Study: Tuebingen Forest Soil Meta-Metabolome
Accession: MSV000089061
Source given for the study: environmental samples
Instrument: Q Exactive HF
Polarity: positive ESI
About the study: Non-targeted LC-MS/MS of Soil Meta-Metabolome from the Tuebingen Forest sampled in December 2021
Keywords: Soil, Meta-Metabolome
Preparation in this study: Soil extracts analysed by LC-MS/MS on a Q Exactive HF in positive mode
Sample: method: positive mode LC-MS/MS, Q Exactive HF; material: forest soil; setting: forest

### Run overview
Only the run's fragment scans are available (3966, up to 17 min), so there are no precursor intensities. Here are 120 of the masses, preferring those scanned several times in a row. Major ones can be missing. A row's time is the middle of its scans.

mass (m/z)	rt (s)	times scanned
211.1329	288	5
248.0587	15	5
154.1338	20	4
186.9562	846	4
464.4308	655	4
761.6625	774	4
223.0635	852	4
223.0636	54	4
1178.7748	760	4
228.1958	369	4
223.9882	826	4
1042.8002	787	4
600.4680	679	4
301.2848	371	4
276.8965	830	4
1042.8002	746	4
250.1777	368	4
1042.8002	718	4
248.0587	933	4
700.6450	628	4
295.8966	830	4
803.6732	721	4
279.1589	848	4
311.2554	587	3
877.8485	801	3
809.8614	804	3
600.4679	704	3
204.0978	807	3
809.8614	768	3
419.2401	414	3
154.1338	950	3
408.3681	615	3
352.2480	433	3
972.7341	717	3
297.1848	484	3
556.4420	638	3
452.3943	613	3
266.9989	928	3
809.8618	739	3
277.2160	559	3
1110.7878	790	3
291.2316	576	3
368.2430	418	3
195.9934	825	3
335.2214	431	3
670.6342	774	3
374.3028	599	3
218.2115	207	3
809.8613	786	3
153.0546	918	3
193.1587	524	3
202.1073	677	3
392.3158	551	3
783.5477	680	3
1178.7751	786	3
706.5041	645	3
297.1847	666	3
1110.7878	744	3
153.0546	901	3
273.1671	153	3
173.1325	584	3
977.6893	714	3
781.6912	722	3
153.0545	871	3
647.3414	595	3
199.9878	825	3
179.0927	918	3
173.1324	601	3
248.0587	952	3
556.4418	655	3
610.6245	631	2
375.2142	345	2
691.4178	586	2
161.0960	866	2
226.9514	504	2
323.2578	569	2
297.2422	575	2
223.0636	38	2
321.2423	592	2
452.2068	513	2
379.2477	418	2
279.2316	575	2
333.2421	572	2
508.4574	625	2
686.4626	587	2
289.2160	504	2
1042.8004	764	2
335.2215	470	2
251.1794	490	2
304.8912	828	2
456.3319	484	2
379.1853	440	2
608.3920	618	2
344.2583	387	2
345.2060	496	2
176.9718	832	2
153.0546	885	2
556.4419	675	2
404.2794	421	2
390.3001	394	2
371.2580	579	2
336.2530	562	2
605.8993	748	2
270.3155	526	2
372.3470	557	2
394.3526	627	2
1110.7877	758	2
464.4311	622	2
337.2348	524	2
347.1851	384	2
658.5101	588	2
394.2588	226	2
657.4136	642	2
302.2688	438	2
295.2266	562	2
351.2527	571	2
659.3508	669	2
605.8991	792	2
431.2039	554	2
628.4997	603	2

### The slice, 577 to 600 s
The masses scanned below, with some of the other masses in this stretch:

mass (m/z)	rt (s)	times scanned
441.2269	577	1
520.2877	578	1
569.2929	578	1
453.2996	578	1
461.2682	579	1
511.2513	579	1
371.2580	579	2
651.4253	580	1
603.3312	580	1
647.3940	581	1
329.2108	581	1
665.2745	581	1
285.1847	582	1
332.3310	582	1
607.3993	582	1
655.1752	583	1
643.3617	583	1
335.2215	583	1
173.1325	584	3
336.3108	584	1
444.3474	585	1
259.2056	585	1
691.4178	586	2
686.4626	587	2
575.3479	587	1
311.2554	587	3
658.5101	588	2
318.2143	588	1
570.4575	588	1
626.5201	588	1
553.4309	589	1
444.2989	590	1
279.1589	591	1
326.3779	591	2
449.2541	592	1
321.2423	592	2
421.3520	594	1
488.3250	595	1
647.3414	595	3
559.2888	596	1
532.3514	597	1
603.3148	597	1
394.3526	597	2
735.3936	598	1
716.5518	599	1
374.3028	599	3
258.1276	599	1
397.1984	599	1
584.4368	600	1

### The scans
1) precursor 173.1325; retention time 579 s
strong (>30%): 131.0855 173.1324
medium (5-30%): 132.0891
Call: Ion formula probably C13H17+.

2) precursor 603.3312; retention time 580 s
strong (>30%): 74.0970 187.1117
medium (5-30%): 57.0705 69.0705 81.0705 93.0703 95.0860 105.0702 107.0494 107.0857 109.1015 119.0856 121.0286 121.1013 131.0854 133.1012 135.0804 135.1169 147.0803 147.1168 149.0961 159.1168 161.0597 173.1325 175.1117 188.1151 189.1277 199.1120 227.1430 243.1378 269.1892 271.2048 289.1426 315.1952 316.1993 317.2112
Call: Small ions: 149.0961 C10H13O+, 147.0803 C10H11O+, 109.1015 C8H13+, 107.0857 C8H11+, 74.0970 C4H12N+.

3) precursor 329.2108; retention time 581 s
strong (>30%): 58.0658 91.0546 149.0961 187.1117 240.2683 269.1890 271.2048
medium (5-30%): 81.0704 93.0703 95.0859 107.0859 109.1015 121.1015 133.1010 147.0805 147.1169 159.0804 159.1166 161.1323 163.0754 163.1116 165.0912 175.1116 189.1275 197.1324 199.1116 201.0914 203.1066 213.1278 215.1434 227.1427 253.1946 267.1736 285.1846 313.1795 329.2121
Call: Fragment formulas: 187.1117 C13H15O+, 91.0546 C7H7+. Ion formula C21H29O3+; adduct and structure open.

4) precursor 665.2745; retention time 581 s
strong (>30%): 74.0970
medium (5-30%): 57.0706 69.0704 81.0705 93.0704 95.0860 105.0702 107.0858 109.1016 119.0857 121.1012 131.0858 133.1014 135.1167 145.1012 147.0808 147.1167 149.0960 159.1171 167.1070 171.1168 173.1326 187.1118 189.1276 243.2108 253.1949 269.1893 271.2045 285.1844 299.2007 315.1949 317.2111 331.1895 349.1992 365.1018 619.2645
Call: Small ions: 173.1326 C13H17+, 133.1014 C10H13+, 109.1016 C8H13+, 107.0858 C8H11+, 95.0860 C7H11+.

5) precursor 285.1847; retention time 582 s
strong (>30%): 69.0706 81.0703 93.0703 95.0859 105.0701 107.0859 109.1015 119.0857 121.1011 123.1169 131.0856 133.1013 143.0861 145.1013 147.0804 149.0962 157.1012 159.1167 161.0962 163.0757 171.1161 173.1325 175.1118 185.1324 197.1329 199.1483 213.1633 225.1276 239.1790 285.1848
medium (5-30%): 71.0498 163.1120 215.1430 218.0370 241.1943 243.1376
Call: Fragment formulas: 149.0962 C10H13O+, 147.0804 C10H11O+, 109.1015 C8H13+. Ion formula C19H25O2+; adduct and structure open.

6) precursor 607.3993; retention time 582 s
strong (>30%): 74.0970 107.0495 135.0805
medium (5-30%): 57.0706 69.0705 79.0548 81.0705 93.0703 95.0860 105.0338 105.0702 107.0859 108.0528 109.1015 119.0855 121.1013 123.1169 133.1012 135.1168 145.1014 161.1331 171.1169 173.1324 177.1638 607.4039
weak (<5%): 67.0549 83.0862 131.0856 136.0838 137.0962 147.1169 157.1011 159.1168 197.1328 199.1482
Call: Small ions: 135.0805 C9H11O+, 107.0859 C8H11+, 107.0495 C7H7O+, 95.0860 C7H11+, 79.0548 C6H7+.

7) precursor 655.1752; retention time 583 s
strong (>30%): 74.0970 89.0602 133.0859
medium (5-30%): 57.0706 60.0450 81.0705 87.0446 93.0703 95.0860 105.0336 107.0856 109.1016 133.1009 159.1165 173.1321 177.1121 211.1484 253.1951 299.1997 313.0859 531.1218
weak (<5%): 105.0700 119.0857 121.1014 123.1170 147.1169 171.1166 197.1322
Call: Small ions: 133.0859 C6H13O3+, 95.0860 C7H11+, 89.0602 C4H9O2+, 81.0705 C6H9+, 74.0970 C4H12N+.

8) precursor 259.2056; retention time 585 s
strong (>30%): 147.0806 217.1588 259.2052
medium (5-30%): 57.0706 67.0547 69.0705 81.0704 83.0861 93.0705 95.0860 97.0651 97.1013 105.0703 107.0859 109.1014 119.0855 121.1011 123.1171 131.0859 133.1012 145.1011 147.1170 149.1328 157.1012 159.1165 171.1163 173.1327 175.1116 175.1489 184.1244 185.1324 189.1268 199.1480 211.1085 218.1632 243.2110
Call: Fragments: 217.1588 C15H21O+, 147.0806 C10H11O+. Ion formula C18H27O+; adduct and structure open.

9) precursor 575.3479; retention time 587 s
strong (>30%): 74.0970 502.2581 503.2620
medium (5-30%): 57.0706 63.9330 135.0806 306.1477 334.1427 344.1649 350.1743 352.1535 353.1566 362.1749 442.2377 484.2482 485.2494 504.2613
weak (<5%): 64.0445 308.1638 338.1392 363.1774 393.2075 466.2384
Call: Small ions: 135.0806 C9H11O+, 74.0970 C4H12N+.

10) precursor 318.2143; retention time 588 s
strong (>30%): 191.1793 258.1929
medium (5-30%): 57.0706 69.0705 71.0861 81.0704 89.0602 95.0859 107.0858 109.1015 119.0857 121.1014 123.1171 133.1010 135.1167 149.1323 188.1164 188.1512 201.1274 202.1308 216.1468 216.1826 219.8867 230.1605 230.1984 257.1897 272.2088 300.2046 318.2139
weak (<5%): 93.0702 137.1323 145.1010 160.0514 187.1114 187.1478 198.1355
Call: Losses from the precursor: H2O to 300.2046, CH2O2 to 272.2088, C2H4O2 to 258.1929. Ion formula C20H29O3+; adduct and structure open. What was isolated is the M+1 isotope of that ion.

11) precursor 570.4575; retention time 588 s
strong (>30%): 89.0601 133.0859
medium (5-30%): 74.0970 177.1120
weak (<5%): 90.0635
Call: C29H64NO9+; most likely C29H60O9 as [M+NH4]+. No structure assigned. Likely class: Organooxygen compounds.
Structure candidates for C29H60O9 [M+NH4]+, most likely first:
CCCCCCCCCCCC(C)OCCOCCOCCOCCOCCOCCOCCOCCO, p=0.26
CCCCCCCCCCCCCOCCOCCOCCOCCOCCOCCOCCOCCO, p=0.14
CCCCCCCCCCC(CC)OCCOCCOCCOCCOCCOCCOCCOCCO (in silico), p=0.04
CCCCCCC(CCCCCC)OCCOCCOCCOCCOCCOCCOCCOCCO (in silico), p=0.03
not listed, p=0.53

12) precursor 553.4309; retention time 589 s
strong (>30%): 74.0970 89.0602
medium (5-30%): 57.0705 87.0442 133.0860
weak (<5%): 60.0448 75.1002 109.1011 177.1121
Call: Ion formula probably C29H61O9+. Another ion of the same compound would help confirm this.

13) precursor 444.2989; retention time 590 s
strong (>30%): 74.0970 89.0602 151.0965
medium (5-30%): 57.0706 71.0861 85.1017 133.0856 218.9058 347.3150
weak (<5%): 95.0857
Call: Ion formula C20H46NO7S+; adduct and structure open. Likely class: Organic sulfuric acids and derivatives. Another ion of the same compound would help confirm this.

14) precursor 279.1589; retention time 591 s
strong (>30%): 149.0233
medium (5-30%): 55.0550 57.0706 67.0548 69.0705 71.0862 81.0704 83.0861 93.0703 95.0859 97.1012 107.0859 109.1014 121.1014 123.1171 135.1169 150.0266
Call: Assigned product ions: 149.0233 C8H5O3+, 109.1014 C8H13+, 95.0859 C7H11+, 81.0704 C6H9+, 69.0705 C5H9+, 67.0548 C5H7+. [M+H]+ of C16H22O4. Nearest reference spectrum Dibutyl phthalate, CCCCOC(=O)c1ccccc1C(=O)OCCCC; the fit is partial, so an isomer is as likely. Class: Benzene and substituted derivatives.

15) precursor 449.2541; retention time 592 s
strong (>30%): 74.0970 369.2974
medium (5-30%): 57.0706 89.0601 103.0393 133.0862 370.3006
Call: Fragment formulas: 369.2974 C20H42NaO4+, 133.0862 C6H13O3+, 103.0393 C4H7O3+, 89.0601 C4H9O2+, 57.0706 C4H9+. C20H42NaO7S+; most likely C20H42O7S as [M+Na]+. No structure assigned. Likely class: Organic sulfuric acids and derivatives.
Structure candidates for C20H42O7S [M+Na]+, most likely first:
2-[2-(2-tetradecoxyethoxy)ethoxy]ethyl hydrogen sulfate, CCCCCCCCCCCCCCOCCOCCOCCOS(=O)(=O)O, p=0.50
not listed, p=0.50

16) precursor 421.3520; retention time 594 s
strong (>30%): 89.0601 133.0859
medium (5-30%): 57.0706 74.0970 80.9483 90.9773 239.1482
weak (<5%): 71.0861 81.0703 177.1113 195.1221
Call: Peaks explained: 195.1221 C8H19O5+, 81.0703 C6H9+, 71.0861 C5H11+, 57.0706 C4H9+. C23H49O6+; most likely C23H48O6 as [M+H]+. No structure assigned. Likely class: Organooxygen compounds.
Structure candidates for C23H48O6 [M+H]+, most likely first:
2-[2-[2-[2-(2-tridecoxyethoxy)ethoxy]ethoxy]ethoxy]ethanol, CCCCCCCCCCCCCOCCOCCOCCOCCOCCO, p=0.48
not listed, p=0.52

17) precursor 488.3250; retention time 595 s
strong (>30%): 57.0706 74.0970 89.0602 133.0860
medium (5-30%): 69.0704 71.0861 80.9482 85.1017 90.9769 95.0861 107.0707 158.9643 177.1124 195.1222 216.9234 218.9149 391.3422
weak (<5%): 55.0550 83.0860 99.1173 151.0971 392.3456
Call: Assigned ions: 195.1222 C8H19O5+, 133.0860 C6H13O3+, 89.0602 C4H9O2+, 85.1017 C6H13+, 71.0861 C5H11+, 57.0706 C4H9+. Ion formula C22H50NO8S+; adduct and structure open. Likely class: Organic sulfuric acids and derivatives.

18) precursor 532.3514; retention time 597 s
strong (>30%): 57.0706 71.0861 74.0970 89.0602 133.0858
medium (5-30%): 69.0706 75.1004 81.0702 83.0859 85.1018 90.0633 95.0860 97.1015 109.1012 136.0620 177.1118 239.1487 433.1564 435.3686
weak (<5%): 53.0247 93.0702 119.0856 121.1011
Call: Assigned product ions: 133.0858 C6H13O3+, 89.0602 C4H9O2+, 57.0706 C4H9+. Ion formula C24H54NO9S+; adduct and structure open. Likely class: Organic sulfuric acids and derivatives.

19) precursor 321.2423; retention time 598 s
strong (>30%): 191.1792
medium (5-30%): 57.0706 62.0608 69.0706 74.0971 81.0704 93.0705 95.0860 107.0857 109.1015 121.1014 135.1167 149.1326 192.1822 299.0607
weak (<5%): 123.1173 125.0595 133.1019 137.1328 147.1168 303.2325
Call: Fragments: 191.1792 C14H23+, 135.1167 C10H15+, 109.1015 C8H13+, 95.0860 C7H11+. C20H33O3+; most likely C20H32O3 as [M+H]+. No structure assigned.

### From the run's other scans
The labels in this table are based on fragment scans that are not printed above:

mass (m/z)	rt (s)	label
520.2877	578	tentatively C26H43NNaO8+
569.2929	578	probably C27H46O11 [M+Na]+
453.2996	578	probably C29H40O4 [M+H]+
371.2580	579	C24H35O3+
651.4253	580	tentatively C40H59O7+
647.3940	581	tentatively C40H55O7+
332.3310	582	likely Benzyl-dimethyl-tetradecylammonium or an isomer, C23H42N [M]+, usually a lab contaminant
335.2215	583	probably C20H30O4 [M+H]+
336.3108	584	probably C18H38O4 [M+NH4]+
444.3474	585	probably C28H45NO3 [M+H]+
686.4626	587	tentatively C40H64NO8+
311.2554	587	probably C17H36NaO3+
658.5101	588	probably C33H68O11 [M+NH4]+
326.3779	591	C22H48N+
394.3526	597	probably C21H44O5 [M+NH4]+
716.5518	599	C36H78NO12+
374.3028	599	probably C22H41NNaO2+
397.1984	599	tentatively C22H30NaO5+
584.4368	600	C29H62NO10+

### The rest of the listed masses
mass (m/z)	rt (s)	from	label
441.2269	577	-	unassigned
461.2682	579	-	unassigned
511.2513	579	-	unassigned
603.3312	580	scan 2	unassigned
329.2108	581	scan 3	C21H29O3+
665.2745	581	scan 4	unassigned
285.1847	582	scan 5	C19H25O2+
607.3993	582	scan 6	unassigned
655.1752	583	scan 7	unassigned
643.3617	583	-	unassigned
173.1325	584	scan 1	tentatively C13H17+
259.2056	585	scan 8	C18H27O+
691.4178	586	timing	probably [2M+Na]+ of the molecule that gives 335.2215 (C20H30O4)
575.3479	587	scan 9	unassigned
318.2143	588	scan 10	perhaps an isotope peak of C20H29O3+
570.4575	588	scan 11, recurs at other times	probably C29H60O9 [M+NH4]+ (perhaps background, or a peak's tail)
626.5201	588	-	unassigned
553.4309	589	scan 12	tentatively C29H61O9+
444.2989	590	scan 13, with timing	probably [M+NH4]+ of the molecule that gives 449.2541 (C20H42O7S)
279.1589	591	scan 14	tentatively Dibutyl phthalate or an isomer, C16H22O4 [M+H]+, usually a lab contaminant
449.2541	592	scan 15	probably C20H42O7S [M+Na]+
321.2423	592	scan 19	probably C20H32O3 [M+H]+
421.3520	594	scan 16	probably C23H48O6 [M+H]+
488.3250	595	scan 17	C22H50NO8S+
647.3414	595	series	probably an ethoxylated polymer, in a series with steps of C2H4O
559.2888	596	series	probably an ethoxylated polymer, in a series with steps of C2H4O
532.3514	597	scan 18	C24H54NO9S+
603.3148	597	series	probably an ethoxylated polymer, in a series with steps of C2H4O
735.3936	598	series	probably an ethoxylated polymer, in a series with steps of C2H4O
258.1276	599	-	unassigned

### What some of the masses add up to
- At 583 s, 2 masses probably come from one molecule, C20H30O4: 335.2215 [M+H]+ and 691.4178 [2M+Na]+.
- At 592 s, 2 masses probably come from one molecule, C20H42O7S: 449.2541 [M+Na]+ and 444.2989 [M+NH4]+.